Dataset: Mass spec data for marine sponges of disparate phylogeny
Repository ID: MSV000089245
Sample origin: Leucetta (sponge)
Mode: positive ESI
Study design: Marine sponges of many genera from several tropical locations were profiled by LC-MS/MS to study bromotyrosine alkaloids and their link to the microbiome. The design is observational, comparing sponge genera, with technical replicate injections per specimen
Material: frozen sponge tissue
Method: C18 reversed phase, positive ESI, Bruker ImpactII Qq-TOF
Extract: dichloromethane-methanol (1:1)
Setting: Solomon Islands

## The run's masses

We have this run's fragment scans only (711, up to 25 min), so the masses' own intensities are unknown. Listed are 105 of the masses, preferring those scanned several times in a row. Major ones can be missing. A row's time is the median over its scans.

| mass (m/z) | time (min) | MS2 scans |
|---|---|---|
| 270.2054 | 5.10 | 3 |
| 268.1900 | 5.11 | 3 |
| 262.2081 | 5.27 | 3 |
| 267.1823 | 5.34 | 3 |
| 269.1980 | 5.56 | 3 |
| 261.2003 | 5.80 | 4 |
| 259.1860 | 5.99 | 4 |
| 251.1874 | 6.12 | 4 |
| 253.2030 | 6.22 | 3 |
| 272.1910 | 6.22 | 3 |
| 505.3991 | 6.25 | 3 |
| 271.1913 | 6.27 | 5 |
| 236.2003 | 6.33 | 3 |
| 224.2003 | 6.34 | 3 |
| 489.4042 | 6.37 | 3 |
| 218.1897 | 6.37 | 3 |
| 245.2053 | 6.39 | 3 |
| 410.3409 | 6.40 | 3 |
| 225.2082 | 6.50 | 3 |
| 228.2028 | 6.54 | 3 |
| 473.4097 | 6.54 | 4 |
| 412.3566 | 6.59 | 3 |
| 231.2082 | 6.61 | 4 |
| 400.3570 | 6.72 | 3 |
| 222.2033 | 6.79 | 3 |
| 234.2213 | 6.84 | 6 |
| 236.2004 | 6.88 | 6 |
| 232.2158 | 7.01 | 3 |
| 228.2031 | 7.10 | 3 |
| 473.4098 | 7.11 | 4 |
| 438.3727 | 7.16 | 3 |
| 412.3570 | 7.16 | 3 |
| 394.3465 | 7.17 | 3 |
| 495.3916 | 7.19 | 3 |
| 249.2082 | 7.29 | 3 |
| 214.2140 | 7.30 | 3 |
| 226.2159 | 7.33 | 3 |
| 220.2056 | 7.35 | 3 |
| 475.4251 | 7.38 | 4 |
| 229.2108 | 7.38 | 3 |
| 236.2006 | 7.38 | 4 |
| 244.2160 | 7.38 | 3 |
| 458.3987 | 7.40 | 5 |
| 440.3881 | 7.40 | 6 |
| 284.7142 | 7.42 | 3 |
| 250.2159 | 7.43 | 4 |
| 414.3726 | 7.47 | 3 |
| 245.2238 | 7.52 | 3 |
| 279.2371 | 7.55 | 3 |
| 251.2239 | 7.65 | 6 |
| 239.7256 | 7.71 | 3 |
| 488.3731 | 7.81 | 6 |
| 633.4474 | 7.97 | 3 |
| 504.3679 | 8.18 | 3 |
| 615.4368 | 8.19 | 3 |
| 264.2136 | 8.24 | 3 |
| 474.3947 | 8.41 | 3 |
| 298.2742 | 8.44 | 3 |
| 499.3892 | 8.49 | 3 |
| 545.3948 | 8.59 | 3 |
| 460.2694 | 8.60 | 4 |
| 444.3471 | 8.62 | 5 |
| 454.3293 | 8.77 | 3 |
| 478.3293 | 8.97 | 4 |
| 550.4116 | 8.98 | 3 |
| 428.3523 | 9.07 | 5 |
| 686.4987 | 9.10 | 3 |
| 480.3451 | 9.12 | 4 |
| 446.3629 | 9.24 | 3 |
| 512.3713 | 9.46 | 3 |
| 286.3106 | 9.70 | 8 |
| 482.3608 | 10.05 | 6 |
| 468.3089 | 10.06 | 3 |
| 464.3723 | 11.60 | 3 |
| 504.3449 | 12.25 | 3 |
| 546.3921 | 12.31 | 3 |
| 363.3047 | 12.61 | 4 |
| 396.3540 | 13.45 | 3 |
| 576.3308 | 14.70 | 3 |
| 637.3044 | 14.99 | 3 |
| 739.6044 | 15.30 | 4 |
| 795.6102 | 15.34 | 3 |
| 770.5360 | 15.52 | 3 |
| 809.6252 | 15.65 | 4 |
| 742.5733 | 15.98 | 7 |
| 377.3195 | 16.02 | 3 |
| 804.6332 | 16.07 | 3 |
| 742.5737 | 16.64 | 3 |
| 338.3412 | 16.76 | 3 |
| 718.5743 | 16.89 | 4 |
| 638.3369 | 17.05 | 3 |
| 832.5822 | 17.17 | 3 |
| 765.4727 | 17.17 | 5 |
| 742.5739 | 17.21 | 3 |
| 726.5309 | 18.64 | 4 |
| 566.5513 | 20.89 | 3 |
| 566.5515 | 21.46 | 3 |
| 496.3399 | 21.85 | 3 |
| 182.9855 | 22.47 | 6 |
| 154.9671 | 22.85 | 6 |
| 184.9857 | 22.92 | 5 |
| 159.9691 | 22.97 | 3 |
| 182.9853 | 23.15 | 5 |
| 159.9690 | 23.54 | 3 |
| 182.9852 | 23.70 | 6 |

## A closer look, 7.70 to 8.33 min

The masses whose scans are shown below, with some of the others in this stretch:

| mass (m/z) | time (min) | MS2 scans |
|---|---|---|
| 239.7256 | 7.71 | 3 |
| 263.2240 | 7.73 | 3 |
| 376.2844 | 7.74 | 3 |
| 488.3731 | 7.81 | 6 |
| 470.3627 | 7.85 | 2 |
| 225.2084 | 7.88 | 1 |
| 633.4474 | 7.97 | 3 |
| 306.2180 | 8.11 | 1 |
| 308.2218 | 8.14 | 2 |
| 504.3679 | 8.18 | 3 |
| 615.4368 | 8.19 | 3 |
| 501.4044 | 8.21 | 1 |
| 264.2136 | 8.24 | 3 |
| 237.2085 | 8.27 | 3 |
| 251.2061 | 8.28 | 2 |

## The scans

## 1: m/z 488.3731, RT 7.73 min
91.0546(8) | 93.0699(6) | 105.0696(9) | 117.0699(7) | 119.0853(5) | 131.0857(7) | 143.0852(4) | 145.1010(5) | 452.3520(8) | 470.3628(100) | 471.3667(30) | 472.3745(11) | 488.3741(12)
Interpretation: The ion is C30H50NO4+.
Peak formulas, by exact mass: 91.0546: C7H7+ | 93.0699: C7H9+ | 105.0696: C8H9+ | 117.0699: C9H9+ | 119.0853: C9H11+ | 143.0852: C11H11+ | 452.3520: C30H46NO2+ (loss of 2 H2O) | 470.3628: C30H48NO3+ (loss of H2O) | 488.3741: C30H50NO4+ precursor

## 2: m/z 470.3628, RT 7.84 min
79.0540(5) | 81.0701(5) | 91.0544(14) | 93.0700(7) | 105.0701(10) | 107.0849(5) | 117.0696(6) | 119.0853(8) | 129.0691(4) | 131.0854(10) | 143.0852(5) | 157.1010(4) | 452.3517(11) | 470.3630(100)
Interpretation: The ion is C30H48NO3+.
Peak formulas, by exact mass: 79.0540: C6H7+ | 81.0701: C6H9+ | 91.0544: C7H7+ | 93.0700: C7H9+ | 105.0701: C8H9+ | 107.0849: C8H11+ | 117.0696: C9H9+ | 119.0853: C9H11+ | 129.0691: C10H9+ | 143.0852: C11H11+ | 157.1010: C12H13+ | 452.3517: C30H46NO2+ (loss of H2O) | 470.3630: C30H48NO3+ precursor

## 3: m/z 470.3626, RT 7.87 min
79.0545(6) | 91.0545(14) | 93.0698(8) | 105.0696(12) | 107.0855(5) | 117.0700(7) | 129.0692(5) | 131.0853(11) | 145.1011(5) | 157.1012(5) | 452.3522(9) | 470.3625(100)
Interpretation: The ion is C30H48NO3+.
Peak formulas, by exact mass: 79.0545: C6H7+ | 91.0545: C7H7+ | 93.0698: C7H9+ | 105.0696: C8H9+ | 107.0855: C8H11+ | 117.0700: C9H9+ | 129.0692: C10H9+ | 157.1012: C12H13+ | 452.3522: C30H46NO2+ (loss of H2O) | 470.3625: C30H48NO3+ precursor
Candidates for C30H47NO3 [M+H]+, with the chance of each: CCCCCCC=CCCCC1C=CC(Cc2ccccc2)C(C(C(=O)O)C(C)O)C1CCN (0.09) | CC(C)C1CCC2(C)C3CCC45CCCC4C2(CCC2C4(C)CCC(O)C2(C)C(=O)O4)C1N5C3 (0.06) | CC(O)C(C(=O)O)C1C(Cc2ccccc2)CCC(CCCC=CCC2CCCC2)C1CCN (in silico) (0.04) | none of these (0.81)

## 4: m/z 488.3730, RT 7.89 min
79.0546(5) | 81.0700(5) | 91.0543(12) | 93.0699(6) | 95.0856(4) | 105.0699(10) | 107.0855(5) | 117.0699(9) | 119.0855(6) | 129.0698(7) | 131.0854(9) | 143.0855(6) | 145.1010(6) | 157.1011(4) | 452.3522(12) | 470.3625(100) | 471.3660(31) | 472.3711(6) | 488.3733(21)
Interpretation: C30H50NO4+; most likely C30H49NO4 as [M+H]+. No structure assigned.
Peak formulas, by exact mass: 79.0546: C6H7+ | 81.0700: C6H9+ | 91.0543: C7H7+ | 93.0699: C7H9+ | 95.0856: C7H11+ | 105.0699: C8H9+ | 107.0855: C8H11+ | 117.0699: C9H9+ | 119.0855: C9H11+ | 129.0698: C10H9+ | 143.0855: C11H11+ | 157.1011: C12H13+ | 452.3522: C30H46NO2+ (loss of 2 H2O) | 470.3625: C30H48NO3+ (loss of H2O) | 488.3733: C30H50NO4+ precursor

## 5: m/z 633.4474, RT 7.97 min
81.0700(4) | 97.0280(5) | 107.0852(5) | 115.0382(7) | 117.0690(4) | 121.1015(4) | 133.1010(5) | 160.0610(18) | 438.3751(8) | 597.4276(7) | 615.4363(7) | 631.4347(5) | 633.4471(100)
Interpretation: Precursor loses H2O to 615.4363, 2 H2O to 597.4276. Formula candidates: C36H61N2O7+, score 0.64. The first would be C36H60N2O7 as [M+H]+. If C36H61N2O7+: assigned product ions: 615.4363 C36H59N2O6+, 597.4276 C36H57N2O5+, 438.3751 C30H48NO+, 160.0610 C6H10NO4+, 117.0690 C9H9+, 115.0382 C5H7O3+, 107.0852 C8H11+, 97.0280 C5H5O2+, 81.0700 C6H9+.

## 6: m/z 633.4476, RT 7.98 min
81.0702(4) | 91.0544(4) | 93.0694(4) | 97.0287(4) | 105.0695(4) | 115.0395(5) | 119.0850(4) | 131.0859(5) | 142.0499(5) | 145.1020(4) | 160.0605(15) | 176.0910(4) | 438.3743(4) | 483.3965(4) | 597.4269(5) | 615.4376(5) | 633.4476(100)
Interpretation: Precursor loses H2O to 615.4376, 2 H2O to 597.4269. Formula candidates: C36H61N2O7+, score 0.62. The first would be C36H60N2O7 as [M+H]+. If C36H61N2O7+: fragments: 615.4376 C36H59N2O6+, 597.4269 C36H57N2O5+, 483.3965 C31H51N2O2+, 438.3743 C30H48NO+, 176.0910 C7H14NO4+, 160.0605 C6H10NO4+, 142.0499 C6H8NO3+, 119.0850 C9H11+, 115.0395 C5H7O3+, 105.0695 C8H9+, 97.0287 C5H5O2+, 93.0694 C7H9+, 91.0544 C7H7+, 81.0702 C6H9+.

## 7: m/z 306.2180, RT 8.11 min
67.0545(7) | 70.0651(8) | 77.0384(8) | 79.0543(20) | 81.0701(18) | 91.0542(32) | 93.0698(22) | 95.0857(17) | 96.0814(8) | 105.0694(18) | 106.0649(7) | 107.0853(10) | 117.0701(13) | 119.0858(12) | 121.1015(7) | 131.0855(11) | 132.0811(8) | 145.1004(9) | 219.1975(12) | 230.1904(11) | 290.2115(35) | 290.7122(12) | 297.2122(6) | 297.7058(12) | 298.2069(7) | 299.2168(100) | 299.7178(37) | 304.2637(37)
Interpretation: By mass alone: 132.0811 C9H10N+, 119.0858 C9H11+, 117.0701 C9H9+, 107.0853 C8H11+, 106.0649 C7H8N+, 105.0694 C8H9+, 96.0814 C6H10N+, 95.0857 C7H11+, 93.0698 C7H9+, 91.0542 C7H7+, 81.0701 C6H9+, 79.0543 C6H7+, 77.0384 C6H5+, 70.0651 C4H8N+, 67.0545 C5H7+.

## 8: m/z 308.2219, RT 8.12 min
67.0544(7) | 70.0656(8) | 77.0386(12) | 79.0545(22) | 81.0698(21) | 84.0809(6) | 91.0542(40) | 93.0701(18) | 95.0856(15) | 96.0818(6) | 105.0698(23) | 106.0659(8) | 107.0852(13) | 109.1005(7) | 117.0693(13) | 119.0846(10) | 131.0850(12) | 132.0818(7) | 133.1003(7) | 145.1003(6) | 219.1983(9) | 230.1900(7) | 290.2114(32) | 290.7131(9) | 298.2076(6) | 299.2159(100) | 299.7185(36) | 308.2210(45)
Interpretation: C18H30NO3+; most likely C18H29NO3 as [M+H]+. No structure assigned.
Peak formulas, by exact mass: 67.0544: C5H7+ | 70.0656: C4H8N+ | 77.0386: C6H5+ | 79.0545: C6H7+ | 81.0698: C6H9+ | 84.0809: C5H10N+ | 91.0542: C7H7+ | 93.0701: C7H9+ | 95.0856: C7H11+ | 96.0818: C6H10N+ | 105.0698: C8H9+ | 106.0659: C7H8N+ | 107.0852: C8H11+ | 109.1005: C8H13+ | 117.0693: C9H9+ | 119.0846: C9H11+ | 132.0818: C9H10N+ | 230.1900: C16H24N+ (loss of C2H6O3) | 290.2114: C18H28NO2+ (loss of H2O) | 308.2210: C18H30NO3+ precursor

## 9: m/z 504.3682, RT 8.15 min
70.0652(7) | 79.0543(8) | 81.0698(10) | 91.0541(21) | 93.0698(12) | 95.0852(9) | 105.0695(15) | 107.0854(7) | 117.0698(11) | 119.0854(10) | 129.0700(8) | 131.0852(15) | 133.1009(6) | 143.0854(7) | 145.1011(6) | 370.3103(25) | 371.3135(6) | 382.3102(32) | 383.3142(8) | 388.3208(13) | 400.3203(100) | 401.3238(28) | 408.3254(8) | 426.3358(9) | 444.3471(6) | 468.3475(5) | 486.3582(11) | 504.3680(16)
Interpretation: The ion is C30H50NO5+.
Peak formulas, by exact mass: 70.0652: C4H8N+ | 79.0543: C6H7+ | 81.0698: C6H9+ | 91.0541: C7H7+ | 93.0698: C7H9+ | 95.0852: C7H11+ | 105.0695: C8H9+ | 107.0854: C8H11+ | 117.0698: C9H9+ | 119.0854: C9H11+ | 129.0700: C10H9+ | 143.0854: C11H11+ | 370.3103: C25H40NO+ | 382.3102: C26H40NO+ | 388.3208: C25H42NO2+ | 400.3203: C26H42NO2+ | 408.3254: C28H42NO+ | 426.3358: C28H44NO2+ (loss of C2H6O3) | 444.3471: C28H46NO3+ (loss of C2H4O2) | 468.3475: C30H46NO3+ (loss of 2 H2O) | 486.3582: C30H48NO4+ (loss of H2O) | 504.3680: C30H50NO5+ precursor

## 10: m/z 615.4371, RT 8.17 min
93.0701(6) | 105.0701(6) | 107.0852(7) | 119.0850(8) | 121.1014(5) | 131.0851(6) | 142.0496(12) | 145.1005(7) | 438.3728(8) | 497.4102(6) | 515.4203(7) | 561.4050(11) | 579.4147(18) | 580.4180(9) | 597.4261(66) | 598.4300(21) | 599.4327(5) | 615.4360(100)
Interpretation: Best ion formula, uncertain: C36H59N2O6+.
Peak formulas, by exact mass: 93.0701: C7H9+ | 105.0701: C8H9+ | 107.0852: C8H11+ | 119.0850: C9H11+ | 142.0496: C6H8NO3+ | 438.3728: C30H48NO+ | 497.4102: C32H53N2O2+ | 515.4203: C32H55N2O3+ | 561.4050: C36H53N2O3+ (loss of 3 H2O) | 579.4147: C36H55N2O4+ (loss of 2 H2O) | 597.4261: C36H57N2O5+ (loss of H2O) | 615.4360: C36H59N2O6+ precursor

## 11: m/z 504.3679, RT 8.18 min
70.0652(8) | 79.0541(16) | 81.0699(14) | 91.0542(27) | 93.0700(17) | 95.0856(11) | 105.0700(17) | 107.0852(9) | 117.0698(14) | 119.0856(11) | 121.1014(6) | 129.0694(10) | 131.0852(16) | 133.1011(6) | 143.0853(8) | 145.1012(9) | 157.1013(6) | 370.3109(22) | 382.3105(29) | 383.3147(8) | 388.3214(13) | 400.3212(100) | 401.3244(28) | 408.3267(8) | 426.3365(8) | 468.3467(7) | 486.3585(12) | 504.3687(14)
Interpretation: The ion is C30H50NO5+.
Peak formulas, by exact mass: 70.0652: C4H8N+ | 79.0541: C6H7+ | 81.0699: C6H9+ | 91.0542: C7H7+ | 93.0700: C7H9+ | 95.0856: C7H11+ | 105.0700: C8H9+ | 107.0852: C8H11+ | 117.0698: C9H9+ | 119.0856: C9H11+ | 129.0694: C10H9+ | 143.0853: C11H11+ | 157.1013: C12H13+ | 370.3109: C25H40NO+ | 382.3105: C26H40NO+ | 388.3214: C25H42NO2+ | 400.3212: C26H42NO2+ | 408.3267: C28H42NO+ | 426.3365: C28H44NO2+ (loss of C2H6O3) | 468.3467: C30H46NO3+ (loss of 2 H2O) | 486.3585: C30H48NO4+ (loss of H2O) | 504.3687: C30H50NO5+ precursor

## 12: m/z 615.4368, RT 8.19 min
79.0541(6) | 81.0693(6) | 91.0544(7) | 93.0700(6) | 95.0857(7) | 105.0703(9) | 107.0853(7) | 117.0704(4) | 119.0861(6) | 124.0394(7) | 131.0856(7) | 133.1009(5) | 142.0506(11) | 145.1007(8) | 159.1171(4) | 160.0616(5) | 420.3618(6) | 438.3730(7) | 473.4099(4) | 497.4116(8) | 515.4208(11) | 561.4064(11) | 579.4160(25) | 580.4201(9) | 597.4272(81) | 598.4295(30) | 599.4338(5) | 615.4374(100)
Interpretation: Best ion formula, uncertain: C36H59N2O6+.
Peak formulas, by exact mass: 79.0541: C6H7+ | 81.0693: C6H9+ | 91.0544: C7H7+ | 93.0700: C7H9+ | 95.0857: C7H11+ | 105.0703: C8H9+ | 107.0853: C8H11+ | 117.0704: C9H9+ | 119.0861: C9H11+ | 124.0394: C6H6NO2+ | 142.0506: C6H8NO3+ | 159.1171: C12H15+ | 160.0616: C6H10NO4+ | 420.3618: C30H46N+ | 438.3730: C30H48NO+ | 473.4099: C30H53N2O2+ | 497.4116: C32H53N2O2+ | 515.4208: C32H55N2O3+ | 561.4064: C36H53N2O3+ (loss of 3 H2O) | 579.4160: C36H55N2O4+ (loss of 2 H2O) | 597.4272: C36H57N2O5+ (loss of H2O) | 615.4374: C36H59N2O6+ precursor

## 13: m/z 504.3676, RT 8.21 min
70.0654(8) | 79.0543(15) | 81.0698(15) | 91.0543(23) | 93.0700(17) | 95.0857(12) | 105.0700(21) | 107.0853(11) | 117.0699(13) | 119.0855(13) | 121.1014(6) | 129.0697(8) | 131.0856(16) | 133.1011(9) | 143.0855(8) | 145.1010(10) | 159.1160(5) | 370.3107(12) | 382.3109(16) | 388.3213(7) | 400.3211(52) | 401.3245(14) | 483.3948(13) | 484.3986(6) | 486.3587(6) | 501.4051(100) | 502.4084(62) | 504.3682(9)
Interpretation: The ion is C30H50NO5+.
Peak formulas, by exact mass: 70.0654: C4H8N+ | 79.0543: C6H7+ | 81.0698: C6H9+ | 91.0543: C7H7+ | 93.0700: C7H9+ | 95.0857: C7H11+ | 105.0700: C8H9+ | 107.0853: C8H11+ | 117.0699: C9H9+ | 119.0855: C9H11+ | 129.0697: C10H9+ | 143.0855: C11H11+ | 159.1160: C12H15+ | 370.3107: C25H40NO+ | 382.3109: C26H40NO+ | 388.3213: C25H42NO2+ | 400.3211: C26H42NO2+ | 486.3587: C30H48NO4+ (loss of H2O) | 504.3682: C30H50NO5+ precursor

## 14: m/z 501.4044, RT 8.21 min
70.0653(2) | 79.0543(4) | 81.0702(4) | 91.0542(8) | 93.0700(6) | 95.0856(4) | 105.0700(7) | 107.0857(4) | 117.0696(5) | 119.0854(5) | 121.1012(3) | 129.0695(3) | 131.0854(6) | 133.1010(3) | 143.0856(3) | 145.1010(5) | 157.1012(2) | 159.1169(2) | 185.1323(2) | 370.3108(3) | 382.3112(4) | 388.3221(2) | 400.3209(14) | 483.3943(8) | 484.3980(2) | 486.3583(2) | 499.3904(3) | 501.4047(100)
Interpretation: Best ion formula, uncertain: C31H53N2O3+.
Peak formulas, by exact mass: 70.0653: C4H8N+ | 79.0543: C6H7+ | 81.0702: C6H9+ | 91.0542: C7H7+ | 93.0700: C7H9+ | 95.0856: C7H11+ | 105.0700: C8H9+ | 107.0857: C8H11+ | 117.0696: C9H9+ | 119.0854: C9H11+ | 129.0695: C10H9+ | 143.0856: C11H11+ | 157.1012: C12H13+ | 159.1169: C12H15+ | 185.1323: C14H17+ | 370.3108: C25H40NO+ | 382.3112: C26H40NO+ | 388.3221: C25H42NO2+ | 400.3209: C26H42NO2+ | 483.3943: C31H51N2O2+ (loss of H2O) | 501.4047: C31H53N2O3+ precursor

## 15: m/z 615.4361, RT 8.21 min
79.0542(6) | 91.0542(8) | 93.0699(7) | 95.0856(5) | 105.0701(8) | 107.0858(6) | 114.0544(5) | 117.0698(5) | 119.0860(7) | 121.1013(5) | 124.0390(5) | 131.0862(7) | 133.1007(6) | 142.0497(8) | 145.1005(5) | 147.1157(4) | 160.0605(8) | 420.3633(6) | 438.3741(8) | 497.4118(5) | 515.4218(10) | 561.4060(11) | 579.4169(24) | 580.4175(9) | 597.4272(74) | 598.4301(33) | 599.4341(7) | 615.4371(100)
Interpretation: Best ion formula, uncertain: C36H59N2O6+.
Peak formulas, by exact mass: 79.0542: C6H7+ | 91.0542: C7H7+ | 93.0699: C7H9+ | 95.0856: C7H11+ | 105.0701: C8H9+ | 107.0858: C8H11+ | 114.0544: C5H8NO2+ | 117.0698: C9H9+ | 119.0860: C9H11+ | 124.0390: C6H6NO2+ | 142.0497: C6H8NO3+ | 147.1157: C11H15+ | 160.0605: C6H10NO4+ | 420.3633: C30H46N+ | 438.3741: C30H48NO+ | 497.4118: C32H53N2O2+ | 515.4218: C32H55N2O3+ | 561.4060: C36H53N2O3+ (loss of 3 H2O) | 579.4169: C36H55N2O4+ (loss of 2 H2O) | 597.4272: C36H57N2O5+ (loss of H2O) | 615.4371: C36H59N2O6+ precursor

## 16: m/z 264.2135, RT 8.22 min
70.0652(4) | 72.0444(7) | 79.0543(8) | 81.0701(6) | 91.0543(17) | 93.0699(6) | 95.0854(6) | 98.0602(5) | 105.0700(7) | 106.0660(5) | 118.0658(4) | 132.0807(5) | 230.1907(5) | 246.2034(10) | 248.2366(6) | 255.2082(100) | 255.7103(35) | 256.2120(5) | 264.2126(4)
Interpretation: Not annotated.

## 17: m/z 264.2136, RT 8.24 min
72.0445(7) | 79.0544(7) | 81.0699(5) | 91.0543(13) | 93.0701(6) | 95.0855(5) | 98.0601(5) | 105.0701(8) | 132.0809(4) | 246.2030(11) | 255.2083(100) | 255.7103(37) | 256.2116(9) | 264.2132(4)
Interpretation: Precursor loses H2O to 246.2030.

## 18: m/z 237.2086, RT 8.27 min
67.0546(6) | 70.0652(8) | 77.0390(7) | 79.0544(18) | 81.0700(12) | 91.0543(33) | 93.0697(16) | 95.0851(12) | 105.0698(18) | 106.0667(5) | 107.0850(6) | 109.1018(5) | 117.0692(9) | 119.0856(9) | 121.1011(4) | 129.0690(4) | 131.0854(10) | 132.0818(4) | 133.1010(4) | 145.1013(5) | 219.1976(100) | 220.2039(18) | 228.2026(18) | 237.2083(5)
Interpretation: Precursor loses H2O to 219.1976. By mass alone: 70.0652 C4H8N+.

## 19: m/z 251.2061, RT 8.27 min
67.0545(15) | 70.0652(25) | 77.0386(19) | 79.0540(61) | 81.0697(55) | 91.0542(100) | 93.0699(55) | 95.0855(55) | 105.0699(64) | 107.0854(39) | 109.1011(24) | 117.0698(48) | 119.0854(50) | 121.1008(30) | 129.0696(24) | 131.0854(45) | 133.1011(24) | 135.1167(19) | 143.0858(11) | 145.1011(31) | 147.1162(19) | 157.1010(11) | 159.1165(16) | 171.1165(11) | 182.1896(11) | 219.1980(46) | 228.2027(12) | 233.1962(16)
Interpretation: Precursor loses H2O to 233.1962. Formula candidates: C10H27N4O3+, score 0.41.

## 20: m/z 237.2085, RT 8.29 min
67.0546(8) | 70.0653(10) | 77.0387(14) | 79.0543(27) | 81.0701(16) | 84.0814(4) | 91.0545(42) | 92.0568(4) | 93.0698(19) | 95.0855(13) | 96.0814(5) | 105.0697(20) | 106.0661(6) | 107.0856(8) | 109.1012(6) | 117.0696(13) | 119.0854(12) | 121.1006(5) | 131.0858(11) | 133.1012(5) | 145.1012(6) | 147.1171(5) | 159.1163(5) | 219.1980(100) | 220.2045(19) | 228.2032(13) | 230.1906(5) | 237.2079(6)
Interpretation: Precursor loses H2O to 219.1980. By mass alone: 106.0661 C7H8N+, 96.0814 C6H10N+, 70.0653 C4H8N+.

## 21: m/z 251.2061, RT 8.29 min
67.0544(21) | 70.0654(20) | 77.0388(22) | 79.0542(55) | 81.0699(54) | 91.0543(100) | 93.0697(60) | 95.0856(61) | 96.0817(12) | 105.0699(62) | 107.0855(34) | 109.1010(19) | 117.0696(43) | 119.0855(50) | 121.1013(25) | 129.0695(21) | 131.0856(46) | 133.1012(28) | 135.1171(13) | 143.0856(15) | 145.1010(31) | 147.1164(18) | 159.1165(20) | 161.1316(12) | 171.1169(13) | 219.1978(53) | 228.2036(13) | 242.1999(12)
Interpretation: Formula candidates: C10H27N4O3+, score 0.38.

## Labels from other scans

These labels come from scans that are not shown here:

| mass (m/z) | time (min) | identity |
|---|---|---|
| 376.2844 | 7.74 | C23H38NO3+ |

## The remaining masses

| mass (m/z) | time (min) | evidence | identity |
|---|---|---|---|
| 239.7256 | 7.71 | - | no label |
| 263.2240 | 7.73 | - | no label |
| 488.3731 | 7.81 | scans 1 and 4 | probably C30H49NO4 [M+H]+ |
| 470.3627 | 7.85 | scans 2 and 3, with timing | probably [M+H-H2O]+ of the molecule that gives 488.3731 (C30H49NO4) |
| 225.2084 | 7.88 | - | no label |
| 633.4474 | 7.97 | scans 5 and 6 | no label |
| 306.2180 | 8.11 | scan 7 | no label |
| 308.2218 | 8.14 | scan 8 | probably C18H29NO3 [M+H]+ |
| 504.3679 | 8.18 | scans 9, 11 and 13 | C30H50NO5+ |
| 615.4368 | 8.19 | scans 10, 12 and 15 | tentatively C36H59N2O6+ |
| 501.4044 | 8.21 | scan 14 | tentatively C31H53N2O3+ |
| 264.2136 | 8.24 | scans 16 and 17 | no label |
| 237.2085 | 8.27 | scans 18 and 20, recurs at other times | no label (perhaps background, or a peak's tail) |
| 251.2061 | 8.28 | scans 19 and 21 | no label |

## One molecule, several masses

- At 7.81 min, 2 masses probably come from one molecule, C30H49NO4: 488.3731 [M+H]+ and 470.3627 [M+H-H2O]+.